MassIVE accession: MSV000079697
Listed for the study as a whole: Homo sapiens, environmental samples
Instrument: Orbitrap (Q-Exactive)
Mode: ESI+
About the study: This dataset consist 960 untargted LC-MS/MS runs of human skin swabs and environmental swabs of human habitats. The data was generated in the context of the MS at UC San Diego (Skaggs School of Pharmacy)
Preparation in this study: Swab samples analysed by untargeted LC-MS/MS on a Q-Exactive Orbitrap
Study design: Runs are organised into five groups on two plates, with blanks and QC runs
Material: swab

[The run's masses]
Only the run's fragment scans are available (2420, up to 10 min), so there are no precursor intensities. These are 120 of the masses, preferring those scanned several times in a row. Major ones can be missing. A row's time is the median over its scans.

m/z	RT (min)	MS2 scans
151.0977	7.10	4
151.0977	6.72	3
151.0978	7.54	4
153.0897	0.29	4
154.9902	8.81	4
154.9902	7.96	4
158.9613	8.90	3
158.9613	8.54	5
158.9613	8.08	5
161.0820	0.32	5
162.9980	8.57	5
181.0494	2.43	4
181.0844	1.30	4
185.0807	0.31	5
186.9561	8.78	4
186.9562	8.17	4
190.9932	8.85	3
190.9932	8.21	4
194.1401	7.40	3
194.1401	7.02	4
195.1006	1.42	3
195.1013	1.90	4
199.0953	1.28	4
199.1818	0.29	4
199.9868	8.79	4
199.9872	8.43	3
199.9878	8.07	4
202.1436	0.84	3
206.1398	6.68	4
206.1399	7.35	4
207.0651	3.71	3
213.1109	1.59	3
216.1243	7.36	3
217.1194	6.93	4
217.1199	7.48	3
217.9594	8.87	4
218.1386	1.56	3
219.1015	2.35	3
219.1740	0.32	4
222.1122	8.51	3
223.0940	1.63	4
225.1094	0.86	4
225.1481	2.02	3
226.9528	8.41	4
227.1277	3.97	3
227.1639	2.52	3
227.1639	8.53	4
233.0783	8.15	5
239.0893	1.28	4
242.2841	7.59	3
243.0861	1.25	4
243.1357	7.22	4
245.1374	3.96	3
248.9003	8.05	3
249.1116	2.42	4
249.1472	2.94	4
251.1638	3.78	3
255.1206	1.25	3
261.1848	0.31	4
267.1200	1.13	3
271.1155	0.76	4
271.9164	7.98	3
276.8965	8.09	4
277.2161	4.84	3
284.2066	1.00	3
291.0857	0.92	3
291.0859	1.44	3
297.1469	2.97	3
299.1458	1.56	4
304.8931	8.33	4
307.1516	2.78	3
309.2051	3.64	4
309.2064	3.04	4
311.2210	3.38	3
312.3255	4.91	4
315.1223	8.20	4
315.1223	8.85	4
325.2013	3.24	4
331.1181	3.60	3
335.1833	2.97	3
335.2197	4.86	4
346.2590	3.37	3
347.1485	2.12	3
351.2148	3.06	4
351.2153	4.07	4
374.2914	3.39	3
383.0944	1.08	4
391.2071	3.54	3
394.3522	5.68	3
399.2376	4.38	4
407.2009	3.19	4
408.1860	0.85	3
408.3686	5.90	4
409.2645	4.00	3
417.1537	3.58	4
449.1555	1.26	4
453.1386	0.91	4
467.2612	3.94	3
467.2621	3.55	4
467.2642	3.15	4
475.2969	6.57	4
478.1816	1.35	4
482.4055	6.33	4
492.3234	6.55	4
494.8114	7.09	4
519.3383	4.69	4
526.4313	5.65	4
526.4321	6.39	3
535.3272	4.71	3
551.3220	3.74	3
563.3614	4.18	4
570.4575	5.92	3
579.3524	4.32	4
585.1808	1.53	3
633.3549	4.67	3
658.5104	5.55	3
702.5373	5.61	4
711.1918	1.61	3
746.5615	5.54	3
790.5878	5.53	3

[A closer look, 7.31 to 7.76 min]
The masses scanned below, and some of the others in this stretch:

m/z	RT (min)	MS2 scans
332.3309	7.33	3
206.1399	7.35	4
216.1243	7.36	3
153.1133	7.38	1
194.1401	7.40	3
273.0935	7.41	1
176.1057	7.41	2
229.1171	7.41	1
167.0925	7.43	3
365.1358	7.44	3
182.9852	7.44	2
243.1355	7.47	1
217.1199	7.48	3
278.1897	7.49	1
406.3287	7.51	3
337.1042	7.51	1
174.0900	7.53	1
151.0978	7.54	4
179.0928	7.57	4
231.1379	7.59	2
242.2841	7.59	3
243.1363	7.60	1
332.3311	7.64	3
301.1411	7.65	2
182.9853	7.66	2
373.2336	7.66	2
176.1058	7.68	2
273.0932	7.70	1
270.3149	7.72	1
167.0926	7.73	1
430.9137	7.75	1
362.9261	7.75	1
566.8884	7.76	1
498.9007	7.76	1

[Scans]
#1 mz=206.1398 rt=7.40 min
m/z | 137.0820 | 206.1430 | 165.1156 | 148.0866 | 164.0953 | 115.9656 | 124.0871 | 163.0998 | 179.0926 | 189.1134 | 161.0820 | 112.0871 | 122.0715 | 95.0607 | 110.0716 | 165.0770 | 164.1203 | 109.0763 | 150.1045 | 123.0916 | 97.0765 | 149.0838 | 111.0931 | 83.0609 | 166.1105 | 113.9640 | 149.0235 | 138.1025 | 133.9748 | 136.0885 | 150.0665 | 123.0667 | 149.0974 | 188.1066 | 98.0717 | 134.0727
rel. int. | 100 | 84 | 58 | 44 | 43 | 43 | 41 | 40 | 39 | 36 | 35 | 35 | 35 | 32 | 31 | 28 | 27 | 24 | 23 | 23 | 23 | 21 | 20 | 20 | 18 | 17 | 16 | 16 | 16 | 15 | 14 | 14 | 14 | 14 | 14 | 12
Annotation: Precursor loses NH3 to 189.1134, C2H7N to 161.0820. By mass alone: 161.0820 C8H9N4+, 148.0866 C8H10N3+, 138.1025 C7H12N3+, 137.0820 C6H9N4+, 124.0871 C6H10N3+, 122.0715 C6H8N3+, 112.0871 C5H10N3+, 109.0763 C6H9N2+, 97.0765 C5H9N2+, 95.0607 C5H7N2+, 83.0609 C4H7N2+.

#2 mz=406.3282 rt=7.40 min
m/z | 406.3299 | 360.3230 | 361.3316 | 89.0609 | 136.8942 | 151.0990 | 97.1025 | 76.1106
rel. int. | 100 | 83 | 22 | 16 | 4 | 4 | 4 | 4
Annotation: Likely formula C23H45NO3 ([M+Na]+, ion C23H45NNaO3+). This scan alone may not settle the call.
Annotated peaks: 360.3230 C22H43NNaO+; 406.3299 C23H45NNaO3+ (precursor)
Candidates for C23H45NO3 [M+Na]+, with the chance of each: Serinolamide A, CCCCCCCCCCCCCC=CCCC(=O)N(C)C(CO)COC (0.26); 11-(dodecanoylamino)undecanoic acid, CCCCCCCCCCCC(=O)NCCCCCCCCCCC(=O)O (0.03); none of these (0.71)

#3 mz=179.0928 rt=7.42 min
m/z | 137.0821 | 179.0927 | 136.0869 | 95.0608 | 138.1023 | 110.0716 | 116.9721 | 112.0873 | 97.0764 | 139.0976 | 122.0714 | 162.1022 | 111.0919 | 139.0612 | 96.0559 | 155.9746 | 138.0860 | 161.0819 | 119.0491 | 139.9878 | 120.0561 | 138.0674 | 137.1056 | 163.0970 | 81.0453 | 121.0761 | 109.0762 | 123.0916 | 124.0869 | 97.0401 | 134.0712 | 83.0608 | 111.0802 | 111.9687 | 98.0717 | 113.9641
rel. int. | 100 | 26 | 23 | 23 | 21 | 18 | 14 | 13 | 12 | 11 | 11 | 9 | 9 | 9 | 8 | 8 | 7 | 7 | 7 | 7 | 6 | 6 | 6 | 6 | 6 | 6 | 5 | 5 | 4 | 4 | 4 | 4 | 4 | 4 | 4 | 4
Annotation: Likely formula C8H10N4O ([M+H]+, ion C8H11N4O+).
Annotated peaks: 81.0453 C4H5N2+; 83.0608 C4H7N2+; 95.0608 C5H7N2+; 96.0559 C4H6N3+; 97.0401 C4H5N2O+; 97.0764 C5H9N2+; 109.0762 C6H9N2+; 110.0716 C5H8N3+; 111.0919 C6H11N2+; 112.0873 C5H10N3+; 120.0561 C6H6N3+; 121.0761 C7H9N2+; 122.0714 C6H8N3+; 124.0869 C6H10N3+; 134.0712 C7H8N3+; 136.0869 C7H10N3+; 137.0821 C6H9N4+; 139.0612 C5H7N4O+; 161.0819 C8H9N4+; 179.0927 C8H11N4O+ (precursor)

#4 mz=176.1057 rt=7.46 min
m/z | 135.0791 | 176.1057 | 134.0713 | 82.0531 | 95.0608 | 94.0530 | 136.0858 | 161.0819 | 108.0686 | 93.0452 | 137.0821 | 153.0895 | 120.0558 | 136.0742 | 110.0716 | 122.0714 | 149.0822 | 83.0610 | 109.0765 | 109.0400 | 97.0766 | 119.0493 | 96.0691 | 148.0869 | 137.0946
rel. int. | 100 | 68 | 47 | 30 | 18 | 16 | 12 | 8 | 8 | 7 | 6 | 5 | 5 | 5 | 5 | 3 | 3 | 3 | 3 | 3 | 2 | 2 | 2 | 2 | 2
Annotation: By mass alone: 161.0819 C8H9N4+, 137.0821 C6H9N4+, 134.0713 C7H8N3+, 120.0558 C6H6N3+.

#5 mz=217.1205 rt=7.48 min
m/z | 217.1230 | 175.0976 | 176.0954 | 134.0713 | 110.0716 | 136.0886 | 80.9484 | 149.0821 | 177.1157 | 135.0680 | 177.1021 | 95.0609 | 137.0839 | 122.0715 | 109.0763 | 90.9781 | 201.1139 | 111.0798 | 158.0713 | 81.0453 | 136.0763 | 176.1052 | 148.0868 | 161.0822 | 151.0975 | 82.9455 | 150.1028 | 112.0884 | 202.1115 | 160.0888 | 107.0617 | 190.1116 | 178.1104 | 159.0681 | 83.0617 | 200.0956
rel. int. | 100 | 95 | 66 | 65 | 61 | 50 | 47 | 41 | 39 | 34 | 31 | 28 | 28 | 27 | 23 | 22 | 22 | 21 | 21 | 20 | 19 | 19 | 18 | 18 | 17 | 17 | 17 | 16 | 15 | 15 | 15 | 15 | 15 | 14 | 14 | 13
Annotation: By mass alone: 161.0822 C8H9N4+, 158.0713 C9H8N3+, 150.1028 C8H12N3+, 149.0821 C7H9N4+, 148.0868 C8H10N3+, 134.0713 C7H8N3+, 122.0715 C6H8N3+, 110.0716 C5H8N3+, 109.0763 C6H9N2+, 95.0609 C5H7N2+, 81.0453 C4H5N2+. Commonly read as 110.0716 (histidine immonium), though other structures fit.

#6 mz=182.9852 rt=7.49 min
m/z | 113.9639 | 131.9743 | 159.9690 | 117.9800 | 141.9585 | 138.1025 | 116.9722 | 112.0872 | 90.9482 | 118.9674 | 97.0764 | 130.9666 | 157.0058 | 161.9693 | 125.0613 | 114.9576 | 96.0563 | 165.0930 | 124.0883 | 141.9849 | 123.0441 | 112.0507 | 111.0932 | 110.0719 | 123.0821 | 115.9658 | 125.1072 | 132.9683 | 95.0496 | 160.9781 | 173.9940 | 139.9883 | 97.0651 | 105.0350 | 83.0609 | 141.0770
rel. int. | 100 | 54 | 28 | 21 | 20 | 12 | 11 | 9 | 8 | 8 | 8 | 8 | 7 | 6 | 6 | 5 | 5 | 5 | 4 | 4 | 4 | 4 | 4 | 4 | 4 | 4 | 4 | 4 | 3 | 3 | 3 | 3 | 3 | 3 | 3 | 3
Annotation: Likely inorganic or metal-containing ion.

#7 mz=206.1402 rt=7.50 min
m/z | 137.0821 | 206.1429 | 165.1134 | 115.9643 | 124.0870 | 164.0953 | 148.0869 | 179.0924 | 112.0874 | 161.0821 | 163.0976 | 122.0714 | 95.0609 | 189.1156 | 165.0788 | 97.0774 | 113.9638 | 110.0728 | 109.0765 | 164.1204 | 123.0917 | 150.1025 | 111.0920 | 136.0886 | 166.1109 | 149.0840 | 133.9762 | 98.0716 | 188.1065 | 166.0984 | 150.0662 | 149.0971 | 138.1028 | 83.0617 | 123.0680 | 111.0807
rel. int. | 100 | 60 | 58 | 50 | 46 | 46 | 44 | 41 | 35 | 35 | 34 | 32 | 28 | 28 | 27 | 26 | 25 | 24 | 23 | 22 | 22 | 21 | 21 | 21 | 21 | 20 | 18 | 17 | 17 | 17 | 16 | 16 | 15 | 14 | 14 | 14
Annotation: Precursor loses C2H7N to 161.0821. By mass alone: 165.1134 C8H13N4+, 163.0976 C8H11N4+, 161.0821 C8H9N4+, 150.1025 C8H12N3+, 148.0869 C8H10N3+, 138.1028 C7H12N3+, 137.0821 C6H9N4+, 124.0870 C6H10N3+, 122.0714 C6H8N3+, 111.0920 C6H11N2+, 109.0765 C6H9N2+, 95.0609 C5H7N2+.

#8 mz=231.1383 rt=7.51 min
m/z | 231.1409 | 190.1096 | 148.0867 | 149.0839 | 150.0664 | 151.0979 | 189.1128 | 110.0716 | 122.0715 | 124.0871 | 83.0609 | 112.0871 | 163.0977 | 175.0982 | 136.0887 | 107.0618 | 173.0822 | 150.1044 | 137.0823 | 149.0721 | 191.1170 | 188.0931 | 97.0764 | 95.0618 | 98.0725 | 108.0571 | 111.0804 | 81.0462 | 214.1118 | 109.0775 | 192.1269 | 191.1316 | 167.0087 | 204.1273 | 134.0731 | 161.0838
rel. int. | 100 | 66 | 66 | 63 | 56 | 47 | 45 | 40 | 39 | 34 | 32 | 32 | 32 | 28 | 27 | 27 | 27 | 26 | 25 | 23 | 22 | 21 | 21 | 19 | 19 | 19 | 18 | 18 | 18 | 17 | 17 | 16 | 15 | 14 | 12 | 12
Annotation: Precursor loses NH3 to 214.1118, HCN to 204.1273. By mass alone: 124.0871 C6H10N3+, 112.0871 C5H10N3+, 111.0804 C7H11O+, 110.0716 C5H8N3+, 97.0764 C5H9N2+, 83.0609 C4H7N2+. Commonly read as 110.0716 (histidine immonium), though other structures fit.

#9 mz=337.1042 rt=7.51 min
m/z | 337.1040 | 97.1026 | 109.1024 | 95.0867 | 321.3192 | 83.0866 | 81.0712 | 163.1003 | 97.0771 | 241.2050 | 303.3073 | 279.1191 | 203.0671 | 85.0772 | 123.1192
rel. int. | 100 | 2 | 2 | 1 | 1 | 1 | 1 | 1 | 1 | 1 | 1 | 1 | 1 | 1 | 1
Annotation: The ion is C18H18NaO5+. This scan alone may not settle the call.

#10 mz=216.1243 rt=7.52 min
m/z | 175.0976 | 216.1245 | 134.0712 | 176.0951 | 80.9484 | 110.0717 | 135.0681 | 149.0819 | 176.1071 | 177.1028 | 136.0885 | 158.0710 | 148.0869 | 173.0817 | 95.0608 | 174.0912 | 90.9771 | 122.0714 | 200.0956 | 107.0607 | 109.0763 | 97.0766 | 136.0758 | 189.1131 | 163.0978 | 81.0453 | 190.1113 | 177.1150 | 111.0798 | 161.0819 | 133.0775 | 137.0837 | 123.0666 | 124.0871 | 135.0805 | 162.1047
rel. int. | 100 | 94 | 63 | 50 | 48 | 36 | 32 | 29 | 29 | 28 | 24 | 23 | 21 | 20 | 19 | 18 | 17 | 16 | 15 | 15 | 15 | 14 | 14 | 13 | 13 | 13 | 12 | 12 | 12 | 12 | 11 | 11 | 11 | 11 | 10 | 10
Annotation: The ion is C11H14N5+. This scan alone may not settle the call.
Annotated peaks: 81.0453 C4H5N2+; 95.0608 C5H7N2+; 97.0766 C5H9N2+; 107.0607 C6H7N2+; 109.0763 C6H9N2+; 110.0717 C5H8N3+; 122.0714 C6H8N3+; 124.0871 C6H10N3+; 134.0712 C7H8N3+; 148.0869 C8H10N3+; 149.0819 C7H9N4+; 158.0710 C9H8N3+; 161.0819 C8H9N4+; 163.0978 C8H11N4+; 173.0817 C9H9N4+; 175.0976 C9H11N4+; 189.1131 C10H13N4+; 216.1245 C11H14N5+ (precursor)

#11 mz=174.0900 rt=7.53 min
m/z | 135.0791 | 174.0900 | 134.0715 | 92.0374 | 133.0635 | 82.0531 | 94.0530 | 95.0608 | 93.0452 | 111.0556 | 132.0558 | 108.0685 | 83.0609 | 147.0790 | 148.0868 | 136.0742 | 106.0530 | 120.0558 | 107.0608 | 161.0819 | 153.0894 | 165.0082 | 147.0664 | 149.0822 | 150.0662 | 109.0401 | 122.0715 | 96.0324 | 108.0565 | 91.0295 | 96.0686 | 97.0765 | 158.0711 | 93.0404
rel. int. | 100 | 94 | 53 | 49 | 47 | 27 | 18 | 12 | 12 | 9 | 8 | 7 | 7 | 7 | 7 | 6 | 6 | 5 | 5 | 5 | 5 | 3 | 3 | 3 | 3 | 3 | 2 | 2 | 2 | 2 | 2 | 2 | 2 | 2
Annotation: By mass alone: 161.0819 C8H9N4+, 134.0715 C7H8N3+, 132.0558 C7H6N3+, 120.0558 C6H6N3+, 107.0608 C6H7N2+, 95.0608 C5H7N2+.

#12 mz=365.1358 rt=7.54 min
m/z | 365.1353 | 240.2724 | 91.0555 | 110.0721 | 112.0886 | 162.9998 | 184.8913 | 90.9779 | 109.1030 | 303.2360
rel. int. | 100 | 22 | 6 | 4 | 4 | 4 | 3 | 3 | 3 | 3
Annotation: Best ion formula, uncertain: C20H22NaO5+. This scan alone may not settle the call.

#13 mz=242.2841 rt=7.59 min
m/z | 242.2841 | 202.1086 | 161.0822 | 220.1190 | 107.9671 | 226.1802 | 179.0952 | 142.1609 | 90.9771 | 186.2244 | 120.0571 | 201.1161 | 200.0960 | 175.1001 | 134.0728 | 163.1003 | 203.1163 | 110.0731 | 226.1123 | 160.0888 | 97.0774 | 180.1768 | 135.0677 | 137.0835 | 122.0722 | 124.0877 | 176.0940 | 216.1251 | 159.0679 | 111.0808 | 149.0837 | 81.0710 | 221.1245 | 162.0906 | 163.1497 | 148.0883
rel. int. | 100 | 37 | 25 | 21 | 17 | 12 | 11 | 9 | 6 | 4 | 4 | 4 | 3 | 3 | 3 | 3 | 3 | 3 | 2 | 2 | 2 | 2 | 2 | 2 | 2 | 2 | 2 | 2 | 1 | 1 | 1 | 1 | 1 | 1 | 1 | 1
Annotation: Best ion formula, uncertain: C16H36N+. Some main peaks are unassigned, so the spectrum may be mixed.

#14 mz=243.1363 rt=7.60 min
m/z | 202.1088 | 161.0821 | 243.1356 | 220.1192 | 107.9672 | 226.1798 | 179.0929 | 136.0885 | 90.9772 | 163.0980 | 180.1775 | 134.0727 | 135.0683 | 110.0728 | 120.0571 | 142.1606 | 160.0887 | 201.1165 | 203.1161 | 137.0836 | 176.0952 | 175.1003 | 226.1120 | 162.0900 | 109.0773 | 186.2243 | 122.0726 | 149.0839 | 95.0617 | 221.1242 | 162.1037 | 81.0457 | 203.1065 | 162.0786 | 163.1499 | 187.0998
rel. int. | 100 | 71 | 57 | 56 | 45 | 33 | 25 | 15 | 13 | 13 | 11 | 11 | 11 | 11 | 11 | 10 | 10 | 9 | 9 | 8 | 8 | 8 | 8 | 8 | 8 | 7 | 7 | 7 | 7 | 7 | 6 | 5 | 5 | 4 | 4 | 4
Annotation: The ion is C12H15N6+. Another ion of the same compound would help confirm this.

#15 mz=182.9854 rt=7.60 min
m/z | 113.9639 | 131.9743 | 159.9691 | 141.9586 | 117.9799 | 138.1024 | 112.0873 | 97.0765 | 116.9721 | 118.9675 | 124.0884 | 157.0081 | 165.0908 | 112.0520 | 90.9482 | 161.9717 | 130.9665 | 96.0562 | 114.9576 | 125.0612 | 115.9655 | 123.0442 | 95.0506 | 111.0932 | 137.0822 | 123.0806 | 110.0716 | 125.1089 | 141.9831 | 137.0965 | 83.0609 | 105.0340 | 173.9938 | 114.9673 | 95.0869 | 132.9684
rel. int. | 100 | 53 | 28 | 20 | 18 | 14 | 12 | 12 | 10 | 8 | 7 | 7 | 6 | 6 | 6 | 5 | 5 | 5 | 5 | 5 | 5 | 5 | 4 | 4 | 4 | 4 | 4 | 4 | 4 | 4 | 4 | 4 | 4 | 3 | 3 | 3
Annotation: Likely inorganic or metal-containing ion.

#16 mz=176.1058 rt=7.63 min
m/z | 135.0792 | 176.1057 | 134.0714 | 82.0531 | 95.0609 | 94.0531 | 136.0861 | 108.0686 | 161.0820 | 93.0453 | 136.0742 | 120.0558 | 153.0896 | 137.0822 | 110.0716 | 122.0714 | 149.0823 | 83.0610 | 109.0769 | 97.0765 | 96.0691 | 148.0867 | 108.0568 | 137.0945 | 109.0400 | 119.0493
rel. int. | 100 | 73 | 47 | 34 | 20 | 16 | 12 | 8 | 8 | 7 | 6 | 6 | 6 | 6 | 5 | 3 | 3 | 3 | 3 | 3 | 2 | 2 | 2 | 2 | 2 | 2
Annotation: By mass alone: 161.0820 C8H9N4+, 137.0822 C6H9N4+, 134.0714 C7H8N3+, 120.0558 C6H6N3+.

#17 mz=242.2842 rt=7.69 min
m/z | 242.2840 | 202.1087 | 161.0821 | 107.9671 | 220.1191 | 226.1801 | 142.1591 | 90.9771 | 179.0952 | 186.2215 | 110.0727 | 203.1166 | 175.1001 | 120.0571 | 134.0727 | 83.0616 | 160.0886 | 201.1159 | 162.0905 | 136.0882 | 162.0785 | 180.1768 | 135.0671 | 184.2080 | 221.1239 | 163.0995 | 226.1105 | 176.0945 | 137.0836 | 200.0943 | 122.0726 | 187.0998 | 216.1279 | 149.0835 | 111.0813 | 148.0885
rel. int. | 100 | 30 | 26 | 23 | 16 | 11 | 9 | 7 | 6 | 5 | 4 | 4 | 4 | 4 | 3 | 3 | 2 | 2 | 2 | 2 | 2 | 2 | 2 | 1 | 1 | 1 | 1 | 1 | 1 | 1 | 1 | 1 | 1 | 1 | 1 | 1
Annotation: Best ion formula, uncertain: C16H36N+. Some main peaks are unassigned, so the spectrum may be mixed.

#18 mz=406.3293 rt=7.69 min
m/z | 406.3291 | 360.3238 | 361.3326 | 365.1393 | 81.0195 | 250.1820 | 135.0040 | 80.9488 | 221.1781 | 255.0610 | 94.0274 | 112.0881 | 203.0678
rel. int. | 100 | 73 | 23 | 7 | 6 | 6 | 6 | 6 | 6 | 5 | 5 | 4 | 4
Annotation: Best ion formula, uncertain: C23H45NNaO3+. This scan alone may not settle the call.
Annotated peaks: 360.3238 C22H43NNaO+; 406.3291 C23H45NNaO3+ (precursor)

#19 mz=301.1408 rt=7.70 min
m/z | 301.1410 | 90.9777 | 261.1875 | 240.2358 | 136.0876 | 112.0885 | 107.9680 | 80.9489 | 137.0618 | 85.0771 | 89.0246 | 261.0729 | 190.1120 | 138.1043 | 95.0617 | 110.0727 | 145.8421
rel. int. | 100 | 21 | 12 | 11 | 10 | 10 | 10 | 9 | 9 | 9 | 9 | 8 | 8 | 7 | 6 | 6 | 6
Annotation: The ion is C16H22NaO4+. Another ion of the same compound would help confirm this.

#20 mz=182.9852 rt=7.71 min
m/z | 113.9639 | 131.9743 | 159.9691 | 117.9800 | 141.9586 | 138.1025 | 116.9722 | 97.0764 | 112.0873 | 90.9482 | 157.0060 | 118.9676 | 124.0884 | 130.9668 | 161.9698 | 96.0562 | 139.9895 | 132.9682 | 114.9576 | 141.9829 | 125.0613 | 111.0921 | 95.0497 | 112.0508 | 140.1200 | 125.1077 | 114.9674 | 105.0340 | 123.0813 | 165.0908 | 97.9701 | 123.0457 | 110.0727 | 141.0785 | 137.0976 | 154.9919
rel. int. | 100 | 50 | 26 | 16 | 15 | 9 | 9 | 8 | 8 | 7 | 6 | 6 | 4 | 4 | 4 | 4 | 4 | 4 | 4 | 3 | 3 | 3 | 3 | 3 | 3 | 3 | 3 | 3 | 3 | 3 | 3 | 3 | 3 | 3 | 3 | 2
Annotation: Likely inorganic or metal-containing ion.

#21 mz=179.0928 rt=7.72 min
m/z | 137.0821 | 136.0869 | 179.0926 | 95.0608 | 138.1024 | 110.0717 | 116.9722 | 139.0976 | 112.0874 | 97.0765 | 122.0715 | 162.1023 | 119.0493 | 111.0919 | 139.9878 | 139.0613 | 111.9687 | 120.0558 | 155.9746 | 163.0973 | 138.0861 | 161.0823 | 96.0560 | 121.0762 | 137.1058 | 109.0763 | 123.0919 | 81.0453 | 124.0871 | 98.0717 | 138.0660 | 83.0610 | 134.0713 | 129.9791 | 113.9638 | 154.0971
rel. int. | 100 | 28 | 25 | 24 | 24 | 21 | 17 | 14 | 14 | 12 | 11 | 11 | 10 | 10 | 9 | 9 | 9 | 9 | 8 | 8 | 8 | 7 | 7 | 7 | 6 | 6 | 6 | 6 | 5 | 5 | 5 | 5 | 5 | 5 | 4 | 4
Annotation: Likely formula C8H10N4O ([M+H]+, ion C8H11N4O+).
Annotated peaks: 81.0453 C4H5N2+; 83.0610 C4H7N2+; 95.0608 C5H7N2+; 96.0560 C4H6N3+; 97.0765 C5H9N2+; 98.0717 C4H8N3+; 109.0763 C6H9N2+; 110.0717 C5H8N3+; 111.0919 C6H11N2+; 112.0874 C5H10N3+; 120.0558 C6H6N3+; 121.0762 C7H9N2+; 122.0715 C6H8N3+; 124.0871 C6H10N3+; 134.0713 C7H8N3+; 136.0869 C7H10N3+; 137.0821 C6H9N4+; 138.0660 C6H8N3O+; 139.0613 C5H7N4O+; 161.0823 C8H9N4+; 179.0926 C8H11N4O+ (precursor)

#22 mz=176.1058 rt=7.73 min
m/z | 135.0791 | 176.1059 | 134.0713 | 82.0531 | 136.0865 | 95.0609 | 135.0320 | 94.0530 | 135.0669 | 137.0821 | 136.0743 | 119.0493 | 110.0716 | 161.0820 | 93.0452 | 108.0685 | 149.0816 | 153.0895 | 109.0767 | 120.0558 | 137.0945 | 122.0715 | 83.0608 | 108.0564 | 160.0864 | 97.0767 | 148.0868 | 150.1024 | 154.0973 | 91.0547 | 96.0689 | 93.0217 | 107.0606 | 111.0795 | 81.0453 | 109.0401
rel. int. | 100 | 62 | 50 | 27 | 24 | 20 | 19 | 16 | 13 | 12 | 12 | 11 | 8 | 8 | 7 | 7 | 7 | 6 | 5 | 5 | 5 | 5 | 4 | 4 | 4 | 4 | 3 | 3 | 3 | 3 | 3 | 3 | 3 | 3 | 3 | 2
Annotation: By mass alone: 161.0820 C8H9N4+, 137.0821 C6H9N4+, 136.0865 C7H10N3+, 134.0713 C7H8N3+.

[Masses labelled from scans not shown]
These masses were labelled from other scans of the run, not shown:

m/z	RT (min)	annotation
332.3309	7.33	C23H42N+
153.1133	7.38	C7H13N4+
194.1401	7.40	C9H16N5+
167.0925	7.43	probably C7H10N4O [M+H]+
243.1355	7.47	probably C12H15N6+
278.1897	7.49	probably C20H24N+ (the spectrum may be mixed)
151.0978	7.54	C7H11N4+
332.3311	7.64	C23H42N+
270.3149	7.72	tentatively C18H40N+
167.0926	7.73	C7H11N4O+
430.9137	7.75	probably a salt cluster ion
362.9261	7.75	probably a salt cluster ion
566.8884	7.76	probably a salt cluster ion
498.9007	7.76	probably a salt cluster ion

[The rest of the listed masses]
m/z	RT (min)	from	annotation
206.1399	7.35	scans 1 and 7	unlabelled
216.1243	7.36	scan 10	probably C11H14N5+
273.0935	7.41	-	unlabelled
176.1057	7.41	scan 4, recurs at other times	unlabelled (perhaps background, or a peak's tail)
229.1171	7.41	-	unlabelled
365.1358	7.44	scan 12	tentatively C20H22NaO5+
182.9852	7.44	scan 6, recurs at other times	probably an inorganic or metal-containing ion (perhaps background, or a peak's tail)
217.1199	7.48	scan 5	unlabelled
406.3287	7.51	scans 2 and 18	probably C23H45NO3 [M+Na]+
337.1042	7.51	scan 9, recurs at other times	probably C18H18NaO5+ (perhaps background, or a peak's tail)
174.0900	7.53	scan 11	unlabelled
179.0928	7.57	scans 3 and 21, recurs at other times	probably C8H10N4O [M+H]+ (perhaps background, or a peak's tail)
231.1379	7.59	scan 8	unlabelled
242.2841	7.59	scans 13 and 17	tentatively C16H36N+ (the spectrum may be mixed)
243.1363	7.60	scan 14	probably C12H15N6+
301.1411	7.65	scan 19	probably C16H22NaO4+
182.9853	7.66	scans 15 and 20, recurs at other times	probably an inorganic or metal-containing ion (perhaps background, or a peak's tail)
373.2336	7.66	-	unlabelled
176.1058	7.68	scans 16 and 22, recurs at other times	unlabelled (perhaps background, or a peak's tail)
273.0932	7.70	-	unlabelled